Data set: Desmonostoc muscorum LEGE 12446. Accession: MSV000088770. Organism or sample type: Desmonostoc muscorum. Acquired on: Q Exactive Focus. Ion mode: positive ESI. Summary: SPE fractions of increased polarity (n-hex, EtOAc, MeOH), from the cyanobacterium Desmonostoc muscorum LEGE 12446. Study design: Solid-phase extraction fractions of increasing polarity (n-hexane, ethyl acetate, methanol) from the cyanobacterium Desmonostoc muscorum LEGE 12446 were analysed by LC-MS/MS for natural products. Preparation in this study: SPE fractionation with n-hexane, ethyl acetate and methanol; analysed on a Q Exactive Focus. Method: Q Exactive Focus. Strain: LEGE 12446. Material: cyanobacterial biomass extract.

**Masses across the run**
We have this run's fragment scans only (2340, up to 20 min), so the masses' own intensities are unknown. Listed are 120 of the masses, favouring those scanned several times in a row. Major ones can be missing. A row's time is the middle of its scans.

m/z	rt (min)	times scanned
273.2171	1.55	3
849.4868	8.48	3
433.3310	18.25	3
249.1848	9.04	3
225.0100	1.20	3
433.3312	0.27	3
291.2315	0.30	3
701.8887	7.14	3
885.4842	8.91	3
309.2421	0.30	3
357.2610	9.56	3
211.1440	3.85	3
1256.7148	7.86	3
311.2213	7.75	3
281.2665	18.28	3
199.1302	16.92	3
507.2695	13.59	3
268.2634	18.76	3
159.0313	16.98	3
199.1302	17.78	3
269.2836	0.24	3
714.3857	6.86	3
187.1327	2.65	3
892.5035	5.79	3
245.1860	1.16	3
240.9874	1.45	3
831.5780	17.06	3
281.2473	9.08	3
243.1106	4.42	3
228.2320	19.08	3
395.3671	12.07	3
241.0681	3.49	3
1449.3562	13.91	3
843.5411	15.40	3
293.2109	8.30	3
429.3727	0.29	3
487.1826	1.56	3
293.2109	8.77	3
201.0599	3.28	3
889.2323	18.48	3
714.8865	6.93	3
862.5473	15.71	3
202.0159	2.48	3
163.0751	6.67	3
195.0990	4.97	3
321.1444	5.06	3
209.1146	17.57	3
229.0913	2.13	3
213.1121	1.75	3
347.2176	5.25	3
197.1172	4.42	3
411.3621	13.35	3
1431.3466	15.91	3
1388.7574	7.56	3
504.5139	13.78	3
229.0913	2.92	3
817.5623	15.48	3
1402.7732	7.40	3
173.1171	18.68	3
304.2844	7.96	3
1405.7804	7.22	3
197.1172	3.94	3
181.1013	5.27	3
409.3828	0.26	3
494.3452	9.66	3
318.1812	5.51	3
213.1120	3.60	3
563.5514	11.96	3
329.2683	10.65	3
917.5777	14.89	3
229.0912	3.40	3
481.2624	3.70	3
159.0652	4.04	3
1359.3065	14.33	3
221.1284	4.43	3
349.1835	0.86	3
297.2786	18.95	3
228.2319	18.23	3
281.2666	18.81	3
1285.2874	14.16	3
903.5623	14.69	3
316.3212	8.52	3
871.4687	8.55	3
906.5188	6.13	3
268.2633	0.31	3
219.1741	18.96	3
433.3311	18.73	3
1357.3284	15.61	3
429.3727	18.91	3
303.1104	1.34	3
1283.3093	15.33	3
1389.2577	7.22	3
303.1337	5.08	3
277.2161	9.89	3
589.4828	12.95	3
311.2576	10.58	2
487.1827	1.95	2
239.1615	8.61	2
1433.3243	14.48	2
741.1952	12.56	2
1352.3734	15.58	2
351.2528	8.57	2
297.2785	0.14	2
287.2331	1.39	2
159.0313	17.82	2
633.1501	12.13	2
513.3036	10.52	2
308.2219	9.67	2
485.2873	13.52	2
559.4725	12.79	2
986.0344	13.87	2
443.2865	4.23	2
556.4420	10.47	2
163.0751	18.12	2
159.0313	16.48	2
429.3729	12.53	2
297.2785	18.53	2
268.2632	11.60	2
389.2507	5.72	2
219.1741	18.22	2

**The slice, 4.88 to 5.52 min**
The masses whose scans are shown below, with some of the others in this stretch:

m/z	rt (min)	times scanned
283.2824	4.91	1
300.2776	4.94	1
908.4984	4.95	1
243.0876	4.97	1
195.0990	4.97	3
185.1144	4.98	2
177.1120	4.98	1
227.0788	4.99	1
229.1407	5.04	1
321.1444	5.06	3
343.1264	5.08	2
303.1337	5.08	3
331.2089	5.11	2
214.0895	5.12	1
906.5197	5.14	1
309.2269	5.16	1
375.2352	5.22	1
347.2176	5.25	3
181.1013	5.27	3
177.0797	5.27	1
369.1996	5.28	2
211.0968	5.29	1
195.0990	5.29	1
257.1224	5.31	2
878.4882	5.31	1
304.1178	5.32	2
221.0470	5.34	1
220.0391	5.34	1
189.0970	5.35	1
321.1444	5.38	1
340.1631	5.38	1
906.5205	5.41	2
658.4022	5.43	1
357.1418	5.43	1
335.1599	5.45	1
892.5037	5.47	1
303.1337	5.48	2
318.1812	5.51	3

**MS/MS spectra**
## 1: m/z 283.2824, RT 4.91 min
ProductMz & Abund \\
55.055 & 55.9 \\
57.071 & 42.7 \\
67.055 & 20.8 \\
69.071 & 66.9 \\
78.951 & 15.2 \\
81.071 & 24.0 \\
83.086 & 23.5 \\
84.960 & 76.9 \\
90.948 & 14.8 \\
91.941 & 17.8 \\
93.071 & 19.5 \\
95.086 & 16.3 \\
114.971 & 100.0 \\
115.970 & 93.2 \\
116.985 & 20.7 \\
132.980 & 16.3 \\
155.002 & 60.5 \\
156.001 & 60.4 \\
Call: Fragments with one fitting formula: 83.086 C6H11+, 81.071 C6H9+, 69.071 C5H9+, 67.055 C5H7+. No confident formula. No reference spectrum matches.

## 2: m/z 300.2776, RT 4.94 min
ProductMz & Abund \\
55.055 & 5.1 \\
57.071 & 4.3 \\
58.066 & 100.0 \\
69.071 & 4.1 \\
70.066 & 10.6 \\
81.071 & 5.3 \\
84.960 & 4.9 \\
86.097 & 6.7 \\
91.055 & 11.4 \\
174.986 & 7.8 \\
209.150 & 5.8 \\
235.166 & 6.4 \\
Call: Fragments with one fitting formula: 91.055 C7H7+, 86.097 C5H12N+, 81.071 C6H9+, 70.066 C4H8N+. No confident formula. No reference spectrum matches.

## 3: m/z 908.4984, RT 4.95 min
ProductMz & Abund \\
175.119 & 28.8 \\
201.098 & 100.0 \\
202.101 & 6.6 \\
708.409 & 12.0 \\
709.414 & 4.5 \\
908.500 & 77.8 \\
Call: Ion formula probably C44H66N11O10+.
Peak formulas, by exact mass:
- m/z 908.500 precursor
- m/z 708.409 C32H54N9O9+

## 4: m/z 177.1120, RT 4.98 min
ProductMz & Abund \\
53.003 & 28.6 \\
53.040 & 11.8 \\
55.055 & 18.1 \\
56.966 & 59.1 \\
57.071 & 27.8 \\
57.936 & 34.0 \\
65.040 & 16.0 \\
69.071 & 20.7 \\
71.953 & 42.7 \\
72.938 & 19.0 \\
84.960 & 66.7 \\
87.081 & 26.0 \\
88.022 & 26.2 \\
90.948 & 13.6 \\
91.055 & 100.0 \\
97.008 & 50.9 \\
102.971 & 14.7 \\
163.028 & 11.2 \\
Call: C8H17O4+; most likely C8H16O4 as [M+H]+. No structure assigned. Much of the strong signal is not assigned to this ion.

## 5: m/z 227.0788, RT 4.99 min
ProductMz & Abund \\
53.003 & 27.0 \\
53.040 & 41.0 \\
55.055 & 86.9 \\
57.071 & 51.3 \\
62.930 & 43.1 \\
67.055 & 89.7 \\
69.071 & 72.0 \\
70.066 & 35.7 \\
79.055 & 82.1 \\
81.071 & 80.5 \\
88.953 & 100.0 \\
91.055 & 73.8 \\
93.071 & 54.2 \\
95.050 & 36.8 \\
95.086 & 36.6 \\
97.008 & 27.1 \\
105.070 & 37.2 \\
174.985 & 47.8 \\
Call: Fragments with one fitting formula: 105.070 C8H9+, 95.086 C7H11+, 95.050 C6H7O+, 93.071 C7H9+, 91.055 C7H7+, 81.071 C6H9+, 79.055 C6H7+, 70.066 C4H8N+, 69.071 C5H9+, 67.055 C5H7+. Commonly read as 91.055 (benzyl or tropylium), 70.066 (proline immonium), though other structures fit. No confident formula. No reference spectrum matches.

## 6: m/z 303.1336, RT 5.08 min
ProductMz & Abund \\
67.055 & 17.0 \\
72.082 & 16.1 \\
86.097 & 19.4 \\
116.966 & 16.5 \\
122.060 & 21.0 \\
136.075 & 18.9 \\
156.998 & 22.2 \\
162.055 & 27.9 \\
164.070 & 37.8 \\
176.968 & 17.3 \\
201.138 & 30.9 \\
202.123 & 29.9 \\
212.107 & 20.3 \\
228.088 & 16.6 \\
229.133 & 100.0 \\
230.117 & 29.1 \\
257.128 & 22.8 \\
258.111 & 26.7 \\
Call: Ion formula probably C16H19N2O4+.

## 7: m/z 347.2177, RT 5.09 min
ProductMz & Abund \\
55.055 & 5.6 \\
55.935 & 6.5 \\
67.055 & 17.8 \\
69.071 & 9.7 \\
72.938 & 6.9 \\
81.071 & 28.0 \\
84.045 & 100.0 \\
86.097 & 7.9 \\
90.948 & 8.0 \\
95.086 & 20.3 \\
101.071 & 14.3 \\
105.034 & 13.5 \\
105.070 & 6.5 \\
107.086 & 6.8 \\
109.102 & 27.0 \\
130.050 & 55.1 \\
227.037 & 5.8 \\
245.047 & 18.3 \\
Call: C16H31N2O6+; most likely C16H30N2O6 as [M+H]+. No structure assigned.
Peak formulas, by exact mass:
- m/z 130.050 C5H8NO3+
- m/z 109.102 C8H13+
- m/z 107.086 C8H11+
- m/z 105.070 C8H9+
- m/z 105.034 C7H5O+
- m/z 101.071 C4H9N2O+
- m/z 95.086 C7H11+
- m/z 86.097 C5H12N+
- m/z 84.045 C4H6NO+
- m/z 81.071 C6H9+
- m/z 69.071 C5H9+
- m/z 67.055 C5H7+
- m/z 55.055 C4H7+

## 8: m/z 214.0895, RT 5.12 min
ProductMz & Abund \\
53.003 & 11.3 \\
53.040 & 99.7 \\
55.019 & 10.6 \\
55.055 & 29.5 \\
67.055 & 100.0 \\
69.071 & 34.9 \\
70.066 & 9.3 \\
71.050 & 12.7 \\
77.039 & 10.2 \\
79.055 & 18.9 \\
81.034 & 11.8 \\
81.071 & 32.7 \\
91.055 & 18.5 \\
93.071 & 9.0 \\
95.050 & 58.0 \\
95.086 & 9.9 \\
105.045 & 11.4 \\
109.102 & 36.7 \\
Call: Composition C10H16NO2S+; not identified further.
Peak formulas, by exact mass:
- m/z 109.102 C8H13+
- m/z 95.086 C7H11+
- m/z 95.050 C6H7O+
- m/z 93.071 C7H9+
- m/z 91.055 C7H7+
- m/z 81.071 C6H9+
- m/z 81.034 C5H5O+
- m/z 79.055 C6H7+
- m/z 77.039 C6H5+
- m/z 71.050 C4H7O+
- m/z 70.066 C4H8N+
- m/z 69.071 C5H9+
- m/z 67.055 C5H7+
- m/z 55.055 C4H7+
- m/z 55.019 C3H3O+
- m/z 53.040 C4H5+
- m/z 53.003 C3HO+

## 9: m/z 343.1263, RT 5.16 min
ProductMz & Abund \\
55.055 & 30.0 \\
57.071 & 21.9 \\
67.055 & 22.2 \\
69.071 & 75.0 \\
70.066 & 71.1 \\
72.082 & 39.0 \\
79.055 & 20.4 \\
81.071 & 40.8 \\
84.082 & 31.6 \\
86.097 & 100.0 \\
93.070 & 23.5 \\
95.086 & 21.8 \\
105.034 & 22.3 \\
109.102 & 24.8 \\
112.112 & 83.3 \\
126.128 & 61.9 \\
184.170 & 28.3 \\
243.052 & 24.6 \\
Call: Fragments with one fitting formula: 112.112 C7H14N+, 109.102 C8H13+, 95.086 C7H11+, 93.070 C7H9+, 86.097 C5H12N+, 84.082 C5H10N+, 81.071 C6H9+, 79.055 C6H7+, 72.082 C4H10N+, 70.066 C4H8N+, 69.071 C5H9+, 67.055 C5H7+. Commonly read as 86.097 (leucine or isoleucine immonium), 84.082 (lysine or pipecolate immonium), 70.066 (proline immonium), though other structures fit. No confident formula. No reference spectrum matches.

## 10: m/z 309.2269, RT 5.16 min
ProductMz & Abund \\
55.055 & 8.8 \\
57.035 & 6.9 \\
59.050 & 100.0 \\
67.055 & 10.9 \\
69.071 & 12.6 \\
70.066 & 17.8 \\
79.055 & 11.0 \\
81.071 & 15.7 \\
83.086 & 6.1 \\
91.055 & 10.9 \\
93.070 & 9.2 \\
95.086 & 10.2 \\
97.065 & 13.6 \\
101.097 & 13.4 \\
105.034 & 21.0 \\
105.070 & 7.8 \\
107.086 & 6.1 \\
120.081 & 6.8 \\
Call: Fragments with one fitting formula: 120.081 C8H10N+, 107.086 C8H11+, 105.070 C8H9+, 101.097 C6H13O+, 97.065 C6H9O+, 95.086 C7H11+, 93.070 C7H9+, 91.055 C7H7+, 83.086 C6H11+, 81.071 C6H9+, 79.055 C6H7+, 70.066 C4H8N+. Commonly read as 70.066 (proline immonium), though other structures fit. No confident formula. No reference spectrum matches.

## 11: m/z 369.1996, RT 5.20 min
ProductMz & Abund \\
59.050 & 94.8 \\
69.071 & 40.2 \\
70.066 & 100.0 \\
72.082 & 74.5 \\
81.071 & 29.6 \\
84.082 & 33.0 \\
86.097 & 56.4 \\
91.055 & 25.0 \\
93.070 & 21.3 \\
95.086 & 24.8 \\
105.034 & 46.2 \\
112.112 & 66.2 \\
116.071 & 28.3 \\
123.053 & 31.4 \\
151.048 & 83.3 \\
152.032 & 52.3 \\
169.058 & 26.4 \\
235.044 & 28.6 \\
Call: Comes out with scan 7, and the two masses fit one molecule, C16H30N2O6, as [M+H]+ there and [M+Na]+ here. So this ion is probably C16H30N2NaO6+.
Peak formulas, by exact mass:
- m/z 169.058 C5H10N2NaO3+
- m/z 123.053 C4H8N2NaO+
- m/z 116.071 C5H10NO2+
- m/z 112.112 C7H14N+
- m/z 105.034 C7H5O+
- m/z 95.086 C7H11+
- m/z 93.070 C7H9+
- m/z 91.055 C7H7+
- m/z 86.097 C5H12N+
- m/z 84.082 C5H10N+
- m/z 81.071 C6H9+
- m/z 72.082 C4H10N+
- m/z 70.066 C4H8N+
- m/z 69.071 C5H9+
- m/z 59.050 C3H7O+

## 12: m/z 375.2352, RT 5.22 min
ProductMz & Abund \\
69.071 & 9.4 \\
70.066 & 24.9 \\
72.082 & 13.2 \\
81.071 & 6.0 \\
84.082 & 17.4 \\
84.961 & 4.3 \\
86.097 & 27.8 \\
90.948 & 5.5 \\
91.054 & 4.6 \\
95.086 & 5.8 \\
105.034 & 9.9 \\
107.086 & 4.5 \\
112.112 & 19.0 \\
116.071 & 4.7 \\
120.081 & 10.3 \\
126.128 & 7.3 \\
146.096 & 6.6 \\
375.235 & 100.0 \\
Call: Fragments with one fitting formula: 126.128 C8H16N+, 120.081 C8H10N+, 116.071 C5H10NO2+, 112.112 C7H14N+, 107.086 C8H11+, 105.034 C7H5O+, 95.086 C7H11+, 91.054 C7H7+, 86.097 C5H12N+, 84.082 C5H10N+, 81.071 C6H9+, 72.082 C4H10N+, 70.066 C4H8N+, 69.071 C5H9+. Commonly read as 120.081 (phenylalanine immonium), 105.034 (benzoyl), 91.054 (benzyl or tropylium), though other structures fit. No confident formula. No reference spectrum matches.

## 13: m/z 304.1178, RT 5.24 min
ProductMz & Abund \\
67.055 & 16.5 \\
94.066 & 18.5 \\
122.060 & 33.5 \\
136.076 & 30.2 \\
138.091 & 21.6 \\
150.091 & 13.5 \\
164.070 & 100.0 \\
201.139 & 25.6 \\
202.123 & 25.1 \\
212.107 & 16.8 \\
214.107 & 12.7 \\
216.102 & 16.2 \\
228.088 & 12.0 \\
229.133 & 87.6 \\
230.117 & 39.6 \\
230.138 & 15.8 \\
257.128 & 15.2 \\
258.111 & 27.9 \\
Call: Fragments with one fitting formula: 122.060 C7H8NO+, 94.066 C6H8N+, 67.055 C5H7+. No confident formula. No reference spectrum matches.

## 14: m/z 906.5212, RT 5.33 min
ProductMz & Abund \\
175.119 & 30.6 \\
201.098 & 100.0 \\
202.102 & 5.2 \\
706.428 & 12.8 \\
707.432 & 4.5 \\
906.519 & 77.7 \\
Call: C45H68N11O9+; most likely C45H67N11O9 as [M+H]+. No structure assigned.
Peak formulas, by exact mass:
- m/z 906.519 precursor
- m/z 706.428 C33H56N9O8+
Candidates for C45H67N11O9 [M+H]+, with the chance of each:
- 24% Anabaenopeptin 905, CCC(C)C1NC(=O)C(NC(=O)NC(CCCN=C(N)N)C(=O)O)CCCCNC(=O)C(Cc2ccccc2)NC(=O)C(CC(N)=O)N(C)C(=O)C(CCc2ccccc2)N(CC)C1=O
- 12% CCC(C)C1NC(=O)C(NC(=O)NC(CCCN=C(N)N)C(=O)O)CCCCNC(=O)C(Cc2ccccc2)NC(=O)C(CC(N)=O)N(C)C(=O)C(CCCCc2ccccc2)NC1=O (in silico)
- 5% CCC(C)C1N=C(O)C(NC(=O)NC(CCCNC(=N)N)C(=O)O)CCCCN=C(O)C(Cc2ccccc2)N(CC)C(=O)C(CC(=O)NC)N=C(O)C(CCc2ccccc2)N=C1O
- 59% other

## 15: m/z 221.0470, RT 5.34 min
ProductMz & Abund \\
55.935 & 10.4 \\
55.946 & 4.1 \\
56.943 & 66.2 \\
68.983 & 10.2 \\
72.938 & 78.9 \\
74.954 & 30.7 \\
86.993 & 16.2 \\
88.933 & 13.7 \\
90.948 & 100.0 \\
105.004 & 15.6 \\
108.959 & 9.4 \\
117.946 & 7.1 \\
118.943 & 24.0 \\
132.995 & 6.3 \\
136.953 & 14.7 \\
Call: Likely inorganic or metal-containing ion.

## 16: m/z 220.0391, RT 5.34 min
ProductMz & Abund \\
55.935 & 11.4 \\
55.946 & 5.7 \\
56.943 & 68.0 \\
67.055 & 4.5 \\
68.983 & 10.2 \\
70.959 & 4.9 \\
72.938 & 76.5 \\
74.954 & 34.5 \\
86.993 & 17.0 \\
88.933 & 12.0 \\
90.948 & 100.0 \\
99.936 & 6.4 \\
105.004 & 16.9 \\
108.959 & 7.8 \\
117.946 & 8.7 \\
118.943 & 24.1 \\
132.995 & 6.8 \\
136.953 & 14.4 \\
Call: Likely inorganic or metal-containing ion.

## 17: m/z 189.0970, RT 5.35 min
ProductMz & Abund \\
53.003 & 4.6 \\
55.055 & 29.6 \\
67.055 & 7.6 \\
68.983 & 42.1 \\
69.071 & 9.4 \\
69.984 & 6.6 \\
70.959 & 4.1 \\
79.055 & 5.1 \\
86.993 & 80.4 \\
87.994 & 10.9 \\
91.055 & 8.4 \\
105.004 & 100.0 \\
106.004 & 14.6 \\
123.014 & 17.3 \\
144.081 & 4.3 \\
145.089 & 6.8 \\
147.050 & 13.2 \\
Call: Mass differences fit C3H6 to 147.050. No confident formula. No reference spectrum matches.

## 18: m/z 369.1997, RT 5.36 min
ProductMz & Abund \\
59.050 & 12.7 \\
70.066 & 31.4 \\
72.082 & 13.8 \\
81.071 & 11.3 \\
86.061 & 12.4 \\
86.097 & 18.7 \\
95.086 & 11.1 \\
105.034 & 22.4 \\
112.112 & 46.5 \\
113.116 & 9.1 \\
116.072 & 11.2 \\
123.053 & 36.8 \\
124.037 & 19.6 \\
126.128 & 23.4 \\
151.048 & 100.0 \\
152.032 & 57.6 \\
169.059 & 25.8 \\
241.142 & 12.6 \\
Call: This mass peaks at the same time as that of scan 7, and together they fit one molecule, C16H30N2O6, as [M+H]+ there and [M+Na]+ here. So this ion is probably C16H30N2NaO6+.
Peak formulas, by exact mass:
- m/z 241.142 C11H22NaO4+
- m/z 169.059 C5H10N2NaO3+
- m/z 152.032 C5H7NNaO3+
- m/z 151.048 C5H8N2NaO2+
- m/z 126.128 C8H16N+
- m/z 124.037 C4H7NNaO2+
- m/z 123.053 C4H8N2NaO+
- m/z 116.072 C5H10NO2+
- m/z 112.112 C7H14N+
- m/z 105.034 C7H5O+
- m/z 95.086 C7H11+
- m/z 86.097 C5H12N+
- m/z 86.061 C4H8NO+
- m/z 81.071 C6H9+
- m/z 72.082 C4H10N+
- m/z 70.066 C4H8N+
- m/z 59.050 C3H7O+

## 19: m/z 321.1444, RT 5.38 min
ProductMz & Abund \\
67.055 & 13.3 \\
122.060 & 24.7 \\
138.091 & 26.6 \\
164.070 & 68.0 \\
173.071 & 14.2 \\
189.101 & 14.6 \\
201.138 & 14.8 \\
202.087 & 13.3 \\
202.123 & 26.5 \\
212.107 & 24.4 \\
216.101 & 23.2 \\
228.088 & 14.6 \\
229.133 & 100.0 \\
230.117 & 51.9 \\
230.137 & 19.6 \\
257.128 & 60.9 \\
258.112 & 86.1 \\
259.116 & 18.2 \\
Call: Ion formula probably C16H21N2O5+. The call may need more than this one scan.

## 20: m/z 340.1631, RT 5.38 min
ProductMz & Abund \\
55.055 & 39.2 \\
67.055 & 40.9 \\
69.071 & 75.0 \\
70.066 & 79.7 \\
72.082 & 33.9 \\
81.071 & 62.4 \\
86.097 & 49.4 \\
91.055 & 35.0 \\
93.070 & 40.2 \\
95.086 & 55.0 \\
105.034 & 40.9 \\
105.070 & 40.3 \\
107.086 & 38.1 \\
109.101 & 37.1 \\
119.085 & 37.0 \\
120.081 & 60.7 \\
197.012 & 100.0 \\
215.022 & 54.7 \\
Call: Fragments with one fitting formula: 120.081 C8H10N+, 109.101 C8H13+, 107.086 C8H11+, 105.070 C8H9+, 95.086 C7H11+, 93.070 C7H9+, 91.055 C7H7+, 86.097 C5H12N+, 81.071 C6H9+, 70.066 C4H8N+, 69.071 C5H9+. Commonly read as 120.081 (phenylalanine immonium), 91.055 (benzyl or tropylium), 86.097 (leucine or isoleucine immonium), though other structures fit. No confident formula. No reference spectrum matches.

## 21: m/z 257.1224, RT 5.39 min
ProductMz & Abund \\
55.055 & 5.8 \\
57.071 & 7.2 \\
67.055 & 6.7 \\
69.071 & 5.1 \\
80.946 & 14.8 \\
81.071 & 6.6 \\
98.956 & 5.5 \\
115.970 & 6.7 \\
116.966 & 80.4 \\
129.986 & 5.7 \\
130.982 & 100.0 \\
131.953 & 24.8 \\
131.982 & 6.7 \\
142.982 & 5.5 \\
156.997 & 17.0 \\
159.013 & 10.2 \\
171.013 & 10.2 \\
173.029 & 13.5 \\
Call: Fragments with one fitting formula: 81.071 C6H9+, 69.071 C5H9+. No confident formula. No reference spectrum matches.

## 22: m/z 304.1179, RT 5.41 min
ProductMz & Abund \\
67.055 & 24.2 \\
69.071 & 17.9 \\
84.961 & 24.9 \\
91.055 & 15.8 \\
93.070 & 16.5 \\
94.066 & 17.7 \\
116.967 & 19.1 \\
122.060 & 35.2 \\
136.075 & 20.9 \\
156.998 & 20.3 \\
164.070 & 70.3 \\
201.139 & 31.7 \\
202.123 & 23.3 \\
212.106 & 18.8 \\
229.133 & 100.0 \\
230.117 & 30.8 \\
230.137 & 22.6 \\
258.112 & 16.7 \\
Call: Fragments with one fitting formula: 122.060 C7H8NO+, 94.066 C6H8N+, 93.070 C7H9+, 91.055 C7H7+. Commonly read as 91.055 (benzyl or tropylium), though other structures fit. No confident formula. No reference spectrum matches.

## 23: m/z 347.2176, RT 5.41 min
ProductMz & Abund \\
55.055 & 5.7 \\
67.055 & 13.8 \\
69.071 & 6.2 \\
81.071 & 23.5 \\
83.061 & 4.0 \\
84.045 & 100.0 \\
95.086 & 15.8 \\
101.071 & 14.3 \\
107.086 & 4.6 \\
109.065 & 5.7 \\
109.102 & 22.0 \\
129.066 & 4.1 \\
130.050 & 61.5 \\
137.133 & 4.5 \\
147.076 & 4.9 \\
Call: C16H31N2O6+; most likely C16H30N2O6 as [M+H]+. No structure assigned.
Peak formulas, by exact mass:
- m/z 137.133 C10H17+
- m/z 130.050 C5H8NO3+
- m/z 129.066 C5H9N2O2+
- m/z 109.102 C8H13+
- m/z 109.065 C7H9O+
- m/z 107.086 C8H11+
- m/z 101.071 C4H9N2O+
- m/z 95.086 C7H11+
- m/z 84.045 C4H6NO+
- m/z 83.061 C4H7N2+
- m/z 81.071 C6H9+
- m/z 69.071 C5H9+
- m/z 67.055 C5H7+
- m/z 55.055 C4H7+

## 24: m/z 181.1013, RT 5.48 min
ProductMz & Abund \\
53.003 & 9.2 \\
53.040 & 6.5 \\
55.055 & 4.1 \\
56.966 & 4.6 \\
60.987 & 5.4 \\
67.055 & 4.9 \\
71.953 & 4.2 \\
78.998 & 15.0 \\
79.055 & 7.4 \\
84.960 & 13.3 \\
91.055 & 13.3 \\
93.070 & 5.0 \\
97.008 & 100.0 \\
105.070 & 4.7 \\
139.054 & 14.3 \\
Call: Reads as calcium adduct ion (CaC8H17N2+).

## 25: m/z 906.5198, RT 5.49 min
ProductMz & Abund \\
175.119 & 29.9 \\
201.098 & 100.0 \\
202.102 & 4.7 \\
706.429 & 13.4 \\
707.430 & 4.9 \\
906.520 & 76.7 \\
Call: C45H68N11O9+; most likely C45H67N11O9 as [M+H]+. No structure assigned.
Peak formulas, by exact mass:
- m/z 906.520 precursor
- m/z 706.429 C33H56N9O8+
Candidates for C45H67N11O9 [M+H]+, with the chance of each:
- 24% Anabaenopeptin 905, CCC(C)C1NC(=O)C(NC(=O)NC(CCCN=C(N)N)C(=O)O)CCCCNC(=O)C(Cc2ccccc2)NC(=O)C(CC(N)=O)N(C)C(=O)C(CCc2ccccc2)N(CC)C1=O
- 12% CCC(C)C1NC(=O)C(NC(=O)NC(CCCN=C(N)N)C(=O)O)CCCCNC(=O)C(Cc2ccccc2)NC(=O)C(CC(N)=O)N(C)C(=O)C(CCCCc2ccccc2)NC1=O (in silico)
- 5% CCC(C)C1N=C(O)C(NC(=O)NC(CCCNC(=N)N)C(=O)O)CCCCN=C(O)C(Cc2ccccc2)N(CC)C(=O)C(CC(=O)NC)N=C(O)C(CCc2ccccc2)N=C1O
- 59% other

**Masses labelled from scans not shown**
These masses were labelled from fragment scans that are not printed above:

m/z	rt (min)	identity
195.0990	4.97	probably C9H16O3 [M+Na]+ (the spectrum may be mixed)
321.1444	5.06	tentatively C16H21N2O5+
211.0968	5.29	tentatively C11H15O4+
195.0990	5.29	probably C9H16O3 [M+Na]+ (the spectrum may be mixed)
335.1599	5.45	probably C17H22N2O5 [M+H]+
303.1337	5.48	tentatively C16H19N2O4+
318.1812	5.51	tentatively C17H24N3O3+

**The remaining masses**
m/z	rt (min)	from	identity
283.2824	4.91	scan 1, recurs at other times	no label (perhaps background, or a peak's tail)
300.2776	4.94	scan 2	no label
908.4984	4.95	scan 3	tentatively C44H66N11O10+
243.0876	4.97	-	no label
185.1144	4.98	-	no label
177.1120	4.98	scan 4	probably C8H16O4 [M+H]+ (the spectrum may be mixed)
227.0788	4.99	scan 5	no label
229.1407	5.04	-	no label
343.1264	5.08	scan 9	no label
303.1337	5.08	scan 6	tentatively C16H19N2O4+
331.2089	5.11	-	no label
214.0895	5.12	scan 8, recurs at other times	C10H16NO2S+ (perhaps background, or a peak's tail)
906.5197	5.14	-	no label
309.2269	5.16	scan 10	no label
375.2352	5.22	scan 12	no label
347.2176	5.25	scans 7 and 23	probably C16H30N2O6 [M+H]+
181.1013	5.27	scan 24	probably a calcium adduct ion
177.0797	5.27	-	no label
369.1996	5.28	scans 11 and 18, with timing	probably [M+Na]+ of the molecule that gives 347.2176 (C16H30N2O6)
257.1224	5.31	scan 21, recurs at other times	no label (perhaps background, or a peak's tail)
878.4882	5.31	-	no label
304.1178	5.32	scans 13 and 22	no label
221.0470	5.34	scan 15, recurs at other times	probably an inorganic or metal-containing ion (perhaps background, or a peak's tail)
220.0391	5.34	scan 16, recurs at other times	probably an inorganic or metal-containing ion (perhaps background, or a peak's tail)
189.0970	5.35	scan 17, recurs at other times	no label (perhaps background, or a peak's tail)
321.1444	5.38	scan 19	tentatively C16H21N2O5+
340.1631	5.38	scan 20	no label
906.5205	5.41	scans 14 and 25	probably C45H67N11O9 [M+H]+
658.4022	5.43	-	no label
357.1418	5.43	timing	probably [M+Na]+ of the molecule that gives 335.1599 (C17H22N2O5)
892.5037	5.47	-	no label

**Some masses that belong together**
- At 5.25 min, 2 masses probably come from one molecule, C16H30N2O6: 347.2176 [M+H]+ and 369.1996 [M+Na]+.
- At 5.45 min, 2 masses probably come from one molecule, C17H22N2O5: 335.1599 [M+H]+ and 357.1418 [M+Na]+.